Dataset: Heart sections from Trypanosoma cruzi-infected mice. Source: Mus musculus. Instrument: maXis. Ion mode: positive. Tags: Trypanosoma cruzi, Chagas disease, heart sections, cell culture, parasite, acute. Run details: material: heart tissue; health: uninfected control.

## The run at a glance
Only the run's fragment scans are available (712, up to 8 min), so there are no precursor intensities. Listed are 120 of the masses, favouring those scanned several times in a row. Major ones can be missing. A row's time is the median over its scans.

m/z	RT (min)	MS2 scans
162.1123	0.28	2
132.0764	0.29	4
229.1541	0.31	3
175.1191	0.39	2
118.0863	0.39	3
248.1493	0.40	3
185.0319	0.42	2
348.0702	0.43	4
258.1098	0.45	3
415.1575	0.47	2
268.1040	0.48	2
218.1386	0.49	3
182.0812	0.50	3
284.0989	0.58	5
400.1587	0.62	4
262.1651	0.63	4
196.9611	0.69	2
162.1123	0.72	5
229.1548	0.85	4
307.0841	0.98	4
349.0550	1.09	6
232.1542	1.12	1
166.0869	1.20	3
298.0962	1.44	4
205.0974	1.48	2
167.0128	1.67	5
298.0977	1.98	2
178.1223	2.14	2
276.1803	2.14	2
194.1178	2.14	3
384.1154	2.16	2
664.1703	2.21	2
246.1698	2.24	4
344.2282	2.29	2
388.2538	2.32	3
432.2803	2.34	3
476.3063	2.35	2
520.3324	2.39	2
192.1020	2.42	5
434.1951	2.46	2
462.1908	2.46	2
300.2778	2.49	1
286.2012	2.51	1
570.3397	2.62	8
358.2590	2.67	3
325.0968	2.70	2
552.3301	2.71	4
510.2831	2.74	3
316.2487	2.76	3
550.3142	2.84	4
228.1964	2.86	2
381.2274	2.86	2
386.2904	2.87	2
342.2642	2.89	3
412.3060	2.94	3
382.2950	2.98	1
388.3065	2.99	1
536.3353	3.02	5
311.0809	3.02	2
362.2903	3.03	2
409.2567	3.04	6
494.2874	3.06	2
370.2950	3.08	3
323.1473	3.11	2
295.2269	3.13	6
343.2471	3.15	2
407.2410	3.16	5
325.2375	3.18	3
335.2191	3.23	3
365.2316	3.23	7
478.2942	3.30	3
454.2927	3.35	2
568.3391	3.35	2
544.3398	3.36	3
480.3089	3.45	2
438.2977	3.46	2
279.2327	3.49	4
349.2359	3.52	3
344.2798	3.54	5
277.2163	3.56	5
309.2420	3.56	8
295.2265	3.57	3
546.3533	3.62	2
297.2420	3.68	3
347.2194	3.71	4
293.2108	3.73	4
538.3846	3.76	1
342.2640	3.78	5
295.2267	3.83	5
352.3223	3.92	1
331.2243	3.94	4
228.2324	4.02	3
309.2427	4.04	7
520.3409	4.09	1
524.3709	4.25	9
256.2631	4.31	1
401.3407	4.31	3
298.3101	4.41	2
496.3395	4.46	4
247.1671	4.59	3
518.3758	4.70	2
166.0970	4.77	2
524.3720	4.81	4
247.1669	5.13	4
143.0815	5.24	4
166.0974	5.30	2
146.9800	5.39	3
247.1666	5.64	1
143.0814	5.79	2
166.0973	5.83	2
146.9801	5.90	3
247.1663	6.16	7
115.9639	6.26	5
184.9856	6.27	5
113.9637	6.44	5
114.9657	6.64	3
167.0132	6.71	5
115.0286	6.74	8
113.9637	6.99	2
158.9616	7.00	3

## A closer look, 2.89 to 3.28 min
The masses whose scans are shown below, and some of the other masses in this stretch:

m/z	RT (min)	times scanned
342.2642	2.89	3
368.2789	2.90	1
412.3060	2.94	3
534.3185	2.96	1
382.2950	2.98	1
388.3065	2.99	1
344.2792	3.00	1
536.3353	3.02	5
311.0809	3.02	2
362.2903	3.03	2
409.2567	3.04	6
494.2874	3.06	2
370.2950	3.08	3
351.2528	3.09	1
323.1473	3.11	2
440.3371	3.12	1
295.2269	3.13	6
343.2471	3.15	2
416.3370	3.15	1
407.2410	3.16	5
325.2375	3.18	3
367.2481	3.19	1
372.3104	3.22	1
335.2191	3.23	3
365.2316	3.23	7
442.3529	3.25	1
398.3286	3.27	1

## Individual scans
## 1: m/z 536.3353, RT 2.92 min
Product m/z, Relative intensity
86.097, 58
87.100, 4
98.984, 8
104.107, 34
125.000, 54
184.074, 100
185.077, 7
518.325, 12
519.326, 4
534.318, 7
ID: C26H51NO8P+; most likely C26H50NO8P as [M+H]+. No structure assigned. Confidence 0.99. Likely class: Glycerophospholipids.
Assigned peaks: 86.097 C5H12N+ | 98.984 H4O4P+ | 104.107 C5H14NO+ | 125.000 C2H6O4P+ | 184.074 C5H15NO4P+ | 518.325 C26H49NO7P+ (loss of H2O)

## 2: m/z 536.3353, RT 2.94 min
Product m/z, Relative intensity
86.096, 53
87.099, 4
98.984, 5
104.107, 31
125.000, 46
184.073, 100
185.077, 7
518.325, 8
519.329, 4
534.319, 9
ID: C26H51NO8P+; most likely C26H50NO8P as [M+H]+. No structure assigned. Confidence 0.99. Likely class: Glycerophospholipids.
Assigned peaks: 86.096 C5H12N+ | 98.984 H4O4P+ | 104.107 C5H14NO+ | 125.000 C2H6O4P+ | 184.073 C5H15NO4P+ | 518.325 C26H49NO7P+ (loss of H2O)

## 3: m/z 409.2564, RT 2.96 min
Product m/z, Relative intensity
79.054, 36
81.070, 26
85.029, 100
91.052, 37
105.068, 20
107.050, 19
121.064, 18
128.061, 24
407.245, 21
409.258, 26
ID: Best ion formula, uncertain: C23H37O6+. This scan alone may not settle the call. Confidence 0.77.
Assigned peaks: 79.054 C6H7+ | 81.070 C6H9+ | 85.029 C4H5O2+ | 107.050 C7H7O+ | 121.064 C8H9O+ | 128.061 C10H8+• | 409.258 precursor

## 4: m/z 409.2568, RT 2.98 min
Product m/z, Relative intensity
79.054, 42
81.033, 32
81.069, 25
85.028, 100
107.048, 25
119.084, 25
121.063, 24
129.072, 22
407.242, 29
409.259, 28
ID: Best ion formula, uncertain: C23H37O6+. This scan alone may not settle the call. Confidence 0.77.
Assigned peaks: 79.054 C6H7+ | 81.033 C5H5O+ | 81.069 C6H9+ | 85.028 C4H5O2+ | 107.048 C7H7O+ | 409.259 precursor

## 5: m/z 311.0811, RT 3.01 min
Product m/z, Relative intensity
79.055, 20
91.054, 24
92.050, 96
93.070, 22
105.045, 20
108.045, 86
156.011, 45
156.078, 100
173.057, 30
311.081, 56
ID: [M+H]+ of C12H14N4O4S. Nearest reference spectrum Sulfadimethoxine, COc1cc(NS(=O)(=O)c2ccc(N)cc2)nc(OC)n1; the fit is partial, so an isomer is as likely. The isomer Sulfadoxine (COc1ncnc(NS(=O)(=O)c2ccc(N)cc2)c1OC) fits about as well. Belongs to Benzenoids > Benzene and substituted derivatives.
Assigned peaks: 92.050 C6H6N+ | 108.045 C6H6NO+ | 156.011 C6H6NO2S+ | 173.057 C9H7N3O+• | 311.081 precursor

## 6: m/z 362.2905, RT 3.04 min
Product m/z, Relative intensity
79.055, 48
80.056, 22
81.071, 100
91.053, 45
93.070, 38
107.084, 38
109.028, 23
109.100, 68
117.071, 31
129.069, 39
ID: Best ion formula, uncertain: C19H40NO5+. This ion alone may not settle the call.

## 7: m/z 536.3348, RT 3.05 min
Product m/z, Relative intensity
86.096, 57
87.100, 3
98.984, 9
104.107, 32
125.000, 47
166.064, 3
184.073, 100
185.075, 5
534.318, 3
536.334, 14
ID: C26H51NO8P+; most likely C26H50NO8P as [M+H]+. No structure assigned. Confidence 0.99. Likely class: Glycerophospholipids.
Assigned peaks: 86.096 C5H12N+ | 98.984 H4O4P+ | 104.107 C5H14NO+ | 125.000 C2H6O4P+ | 184.073 C5H15NO4P+ | 536.334 precursor

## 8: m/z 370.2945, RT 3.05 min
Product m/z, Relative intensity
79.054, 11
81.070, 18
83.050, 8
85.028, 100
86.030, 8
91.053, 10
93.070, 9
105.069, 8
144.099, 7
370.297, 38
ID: The ion is C21H40NO4+. Confidence 0.99.
Assigned peaks: 79.054 C6H7+ | 81.070 C6H9+ | 85.028 C4H5O2+ | 93.070 C7H9+ | 105.069 C8H9+ | 370.297 precursor

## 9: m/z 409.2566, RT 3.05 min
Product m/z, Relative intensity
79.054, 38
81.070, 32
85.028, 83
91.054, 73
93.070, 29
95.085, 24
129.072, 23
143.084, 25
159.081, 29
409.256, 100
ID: Best ion formula, uncertain: C23H37O6+. This scan alone may not settle the call. Confidence 0.78.
Assigned peaks: 79.054 C6H7+ | 81.070 C6H9+ | 85.028 C4H5O2+ | 91.054 C7H7+ | 93.070 C7H9+ | 95.085 C7H11+ | 159.081 C11H11O+ | 409.256 precursor

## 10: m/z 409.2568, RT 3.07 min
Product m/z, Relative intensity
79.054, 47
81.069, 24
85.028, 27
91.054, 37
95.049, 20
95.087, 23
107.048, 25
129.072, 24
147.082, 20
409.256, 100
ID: Best ion formula, uncertain: C23H37O6+. This scan alone may not settle the call. Confidence 0.78.
Assigned peaks: 79.054 C6H7+ | 81.069 C6H9+ | 85.028 C4H5O2+ | 91.054 C7H7+ | 95.049 C6H7O+ | 107.048 C7H7O+ | 409.256 precursor

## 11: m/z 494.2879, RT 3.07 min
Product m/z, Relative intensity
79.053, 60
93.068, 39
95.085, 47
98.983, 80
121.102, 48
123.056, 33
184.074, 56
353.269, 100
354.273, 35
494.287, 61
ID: Best ion formula, uncertain: C23H45NO8P+.

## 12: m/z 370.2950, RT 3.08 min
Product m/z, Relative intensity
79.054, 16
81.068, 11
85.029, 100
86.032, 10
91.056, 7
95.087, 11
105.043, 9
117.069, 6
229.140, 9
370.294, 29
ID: The ion is C21H40NO4+. Confidence 1.00.
Assigned peaks: 79.054 C6H7+ | 85.029 C4H5O2+ | 117.069 C9H9+ | 370.294 precursor

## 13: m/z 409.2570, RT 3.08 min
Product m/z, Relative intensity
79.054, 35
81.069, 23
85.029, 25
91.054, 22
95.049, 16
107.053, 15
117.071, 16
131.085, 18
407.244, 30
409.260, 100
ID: Best ion formula, uncertain: C23H37O6+.

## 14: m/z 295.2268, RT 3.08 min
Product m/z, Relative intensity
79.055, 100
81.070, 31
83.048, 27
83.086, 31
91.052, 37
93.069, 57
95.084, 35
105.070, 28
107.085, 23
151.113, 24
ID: The ion is C18H31O3+. This scan alone may not settle the call. Confidence 0.96.
Assigned peaks: 79.055 C6H7+ | 81.070 C6H9+ | 83.048 C5H7O+ | 83.086 C6H11+ | 93.069 C7H9+ | 105.070 C8H9+ | 107.085 C8H11+

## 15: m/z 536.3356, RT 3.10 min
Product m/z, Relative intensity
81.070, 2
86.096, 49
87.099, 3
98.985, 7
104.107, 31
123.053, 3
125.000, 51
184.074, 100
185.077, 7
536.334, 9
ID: C26H51NO8P+; most likely C26H50NO8P as [M+H]+. No structure assigned. Confidence 0.99. Likely class: Glycerophospholipids.
Assigned peaks: 86.096 C5H12N+ | 104.107 C5H14NO+ | 125.000 C2H6O4P+ | 184.074 C5H15NO4P+ | 536.334 precursor

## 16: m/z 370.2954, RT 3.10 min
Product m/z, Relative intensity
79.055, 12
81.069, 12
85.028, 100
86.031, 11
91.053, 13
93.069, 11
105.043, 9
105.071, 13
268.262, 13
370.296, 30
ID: The ion is C21H40NO4+. Confidence 0.97.
Assigned peaks: 79.055 C6H7+ | 81.069 C6H9+ | 85.028 C4H5O2+ | 91.053 C7H7+ | 93.069 C7H9+ | 105.071 C8H9+ | 268.262 C17H34NO+ | 370.296 precursor

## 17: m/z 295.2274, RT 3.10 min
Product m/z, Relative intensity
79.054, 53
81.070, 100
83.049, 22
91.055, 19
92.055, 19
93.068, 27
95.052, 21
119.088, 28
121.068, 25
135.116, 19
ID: The ion is C18H31O3+.

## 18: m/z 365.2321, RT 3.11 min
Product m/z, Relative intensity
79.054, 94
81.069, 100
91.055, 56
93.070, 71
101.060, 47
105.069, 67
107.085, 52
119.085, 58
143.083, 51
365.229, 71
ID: The ion is C21H33O5+.

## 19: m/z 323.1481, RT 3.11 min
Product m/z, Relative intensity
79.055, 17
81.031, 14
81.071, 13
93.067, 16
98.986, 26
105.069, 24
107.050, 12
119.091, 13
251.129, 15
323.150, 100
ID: Low-mass fragments fit 105.069 C8H9+, 81.071 C6H9+, 79.055 C6H7+.

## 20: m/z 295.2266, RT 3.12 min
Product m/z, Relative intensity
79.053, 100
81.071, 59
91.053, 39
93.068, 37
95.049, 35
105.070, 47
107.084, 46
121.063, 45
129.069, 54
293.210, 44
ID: The ion is C18H31O3+.

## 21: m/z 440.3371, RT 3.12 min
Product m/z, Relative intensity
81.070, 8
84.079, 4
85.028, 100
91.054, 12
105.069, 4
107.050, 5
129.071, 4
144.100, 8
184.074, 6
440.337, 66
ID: The ion is C25H46NO5+. Confidence 0.97.
Assigned peaks: 81.070 C6H9+ | 85.028 C4H5O2+ | 91.054 C7H7+ | 440.337 precursor

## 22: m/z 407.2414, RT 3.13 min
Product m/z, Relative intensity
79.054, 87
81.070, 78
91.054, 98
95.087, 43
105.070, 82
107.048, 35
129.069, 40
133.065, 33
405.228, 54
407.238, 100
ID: Low-mass fragments fit 129.069 C10H9+, 105.070 C8H9+, 91.054 C7H7+, 81.070 C6H9+, 79.054 C6H7+. Possible markers: 91.054 (benzyl or tropylium).

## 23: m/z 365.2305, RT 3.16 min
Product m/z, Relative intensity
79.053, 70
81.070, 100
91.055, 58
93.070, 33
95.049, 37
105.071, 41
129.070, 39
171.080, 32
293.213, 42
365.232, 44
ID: Best ion formula, uncertain: C19H34NaO5+. This ion alone may not settle the call. Confidence 0.90.
Assigned peaks: 79.053 C6H7+ | 81.070 C6H9+ | 91.055 C7H7+ | 93.070 C7H9+ | 95.049 C6H7O+ | 129.070 C10H9+ | 171.080 C12H11O+ | 365.232 precursor

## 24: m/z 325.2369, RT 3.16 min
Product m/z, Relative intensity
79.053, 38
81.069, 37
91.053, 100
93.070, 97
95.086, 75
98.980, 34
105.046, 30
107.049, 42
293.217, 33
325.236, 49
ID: The ion is C19H33O4+. Confidence 0.92.
Assigned peaks: 79.053 C6H7+ | 81.069 C6H9+ | 91.053 C7H7+ | 93.070 C7H9+ | 95.086 C7H11+ | 107.049 C7H7O+ | 325.236 precursor

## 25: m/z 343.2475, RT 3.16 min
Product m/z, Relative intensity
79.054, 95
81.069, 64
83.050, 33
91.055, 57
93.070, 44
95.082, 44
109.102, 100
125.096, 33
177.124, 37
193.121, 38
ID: The ion is C19H35O5+.

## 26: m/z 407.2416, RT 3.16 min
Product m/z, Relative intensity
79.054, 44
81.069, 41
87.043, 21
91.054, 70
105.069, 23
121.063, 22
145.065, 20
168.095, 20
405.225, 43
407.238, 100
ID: Low-mass fragments fit 105.069 C8H9+, 91.054 C7H7+, 87.043 C4H7O2+, 81.069 C6H9+, 79.054 C6H7+. Possible markers: 91.054 (benzyl or tropylium).

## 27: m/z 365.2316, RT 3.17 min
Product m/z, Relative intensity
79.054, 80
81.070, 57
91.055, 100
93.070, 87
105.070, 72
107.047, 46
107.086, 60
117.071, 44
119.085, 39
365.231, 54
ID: C21H33O5+; most likely C21H32O5 as [M+H]+. No structure assigned. Confidence 0.71.
Assigned peaks: 79.054 C6H7+ | 81.070 C6H9+ | 91.055 C7H7+ | 93.070 C7H9+ | 105.070 C8H9+ | 107.086 C8H11+ | 119.085 C9H11+ | 365.231 precursor

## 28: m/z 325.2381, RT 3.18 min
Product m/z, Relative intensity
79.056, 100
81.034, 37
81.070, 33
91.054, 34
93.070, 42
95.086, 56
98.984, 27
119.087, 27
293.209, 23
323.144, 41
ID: Best ion formula, uncertain: C19H33O4+.

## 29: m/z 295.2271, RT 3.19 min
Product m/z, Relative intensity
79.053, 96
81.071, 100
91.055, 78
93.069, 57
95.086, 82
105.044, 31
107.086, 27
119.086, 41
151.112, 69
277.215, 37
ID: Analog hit: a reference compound | C=CCCCCCCCCCC=CC(O)CC(O)CO | [M+H-H2O]+ | delta +27.9949 | +CO. Ion formula C18H31O3+. The scaffold is a hypothesis.
Assigned peaks: 79.053 C6H7+ | 81.071 C6H9+ | 91.055 C7H7+ | 93.069 C7H9+ | 95.086 C7H11+ | 107.086 C8H11+ | 119.086 C9H11+ | 151.112 C10H15O+ | 277.215 C18H29O2+ (loss of H2O)

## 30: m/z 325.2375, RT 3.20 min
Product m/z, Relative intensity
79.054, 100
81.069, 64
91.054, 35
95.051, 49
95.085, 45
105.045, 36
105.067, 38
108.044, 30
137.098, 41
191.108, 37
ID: The ion is C19H33O4+. Much of the strong signal is not assigned to this ion.

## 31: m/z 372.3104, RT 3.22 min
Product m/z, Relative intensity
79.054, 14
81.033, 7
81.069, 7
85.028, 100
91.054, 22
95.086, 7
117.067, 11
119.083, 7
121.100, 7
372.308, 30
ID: The ion is C21H42NO4+. Confidence 0.97. Likely class: Fatty Acyls.
Assigned peaks: 79.054 C6H7+ | 81.033 C5H5O+ | 81.069 C6H9+ | 85.028 C4H5O2+ | 91.054 C7H7+ | 95.086 C7H11+ | 121.100 C9H13+ | 372.308 precursor

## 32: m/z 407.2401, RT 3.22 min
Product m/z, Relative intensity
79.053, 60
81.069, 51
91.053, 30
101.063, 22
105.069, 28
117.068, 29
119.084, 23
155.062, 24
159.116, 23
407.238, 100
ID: C21H36NaO6+; most likely C21H36O6 as [M+Na]+. No structure assigned. Confidence 0.82.
Structure candidates for C21H36O6 [M+Na]+, most likely first: CCCCCC(=O)OC1C=C(CO)C(O)(CO)C2(C)C(O)CCC(C)(C)C12 0.22 | none of these 0.78
Assigned peaks: 81.069 C6H9+ | 91.053 C7H7+ | 105.069 C8H9+ | 159.116 C12H15+ | 407.238 precursor

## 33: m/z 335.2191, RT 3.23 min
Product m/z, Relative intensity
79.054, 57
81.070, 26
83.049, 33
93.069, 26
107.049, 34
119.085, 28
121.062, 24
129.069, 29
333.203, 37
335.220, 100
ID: Best ion formula, uncertain: C18H32NaO4+. Confidence 0.86.
Assigned peaks: 79.054 C6H7+ | 81.070 C6H9+ | 83.049 C5H7O+ | 107.049 C7H7O+ | 119.085 C9H11+ | 121.062 C6H10NaO+ | 129.069 C10H9+ | 335.220 precursor

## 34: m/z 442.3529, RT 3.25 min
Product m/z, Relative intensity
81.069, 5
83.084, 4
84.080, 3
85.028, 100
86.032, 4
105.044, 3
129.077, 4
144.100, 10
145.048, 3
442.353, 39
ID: Level 3: CAR 18:1;O | C25H47NO5 | [M+H]+. Only the carbons, unsaturation and extra oxygens of the chain are known.
Assigned peaks: 81.069 C6H9+ | 85.028 C4H5O2+ | 442.353 precursor

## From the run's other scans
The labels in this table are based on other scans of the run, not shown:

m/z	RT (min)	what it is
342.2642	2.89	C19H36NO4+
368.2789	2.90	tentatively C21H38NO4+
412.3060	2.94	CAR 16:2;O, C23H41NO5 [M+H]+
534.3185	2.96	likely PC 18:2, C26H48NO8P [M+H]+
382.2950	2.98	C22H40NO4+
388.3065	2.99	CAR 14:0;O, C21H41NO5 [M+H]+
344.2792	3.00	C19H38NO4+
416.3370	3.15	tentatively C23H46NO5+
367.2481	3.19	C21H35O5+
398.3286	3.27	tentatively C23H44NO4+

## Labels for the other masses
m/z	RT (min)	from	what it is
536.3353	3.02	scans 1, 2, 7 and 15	probably C26H50NO8P [M+H]+
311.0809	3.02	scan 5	tentatively Sulfadimethoxine or an isomer, C12H14N4O4S [M+H]+, often an added standard
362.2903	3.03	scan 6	tentatively C19H40NO5+
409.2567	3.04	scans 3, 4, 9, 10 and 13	tentatively C23H37O6+
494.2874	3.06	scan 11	tentatively C23H45NO8P+
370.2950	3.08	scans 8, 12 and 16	C21H40NO4+
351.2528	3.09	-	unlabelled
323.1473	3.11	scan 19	unlabelled
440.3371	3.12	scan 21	C25H46NO5+
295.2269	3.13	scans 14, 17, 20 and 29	probably C18H31O3+
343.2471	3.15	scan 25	probably C19H35O5+
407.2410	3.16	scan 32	probably C21H36O6 [M+Na]+
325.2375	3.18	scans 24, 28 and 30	C19H33O4+
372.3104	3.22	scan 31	C21H42NO4+
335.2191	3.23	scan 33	tentatively C18H32NaO4+
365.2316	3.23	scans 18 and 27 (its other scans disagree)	probably C21H32O5 [M+H]+
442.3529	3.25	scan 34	CAR 18:1;O, C25H47NO5 [M+H]+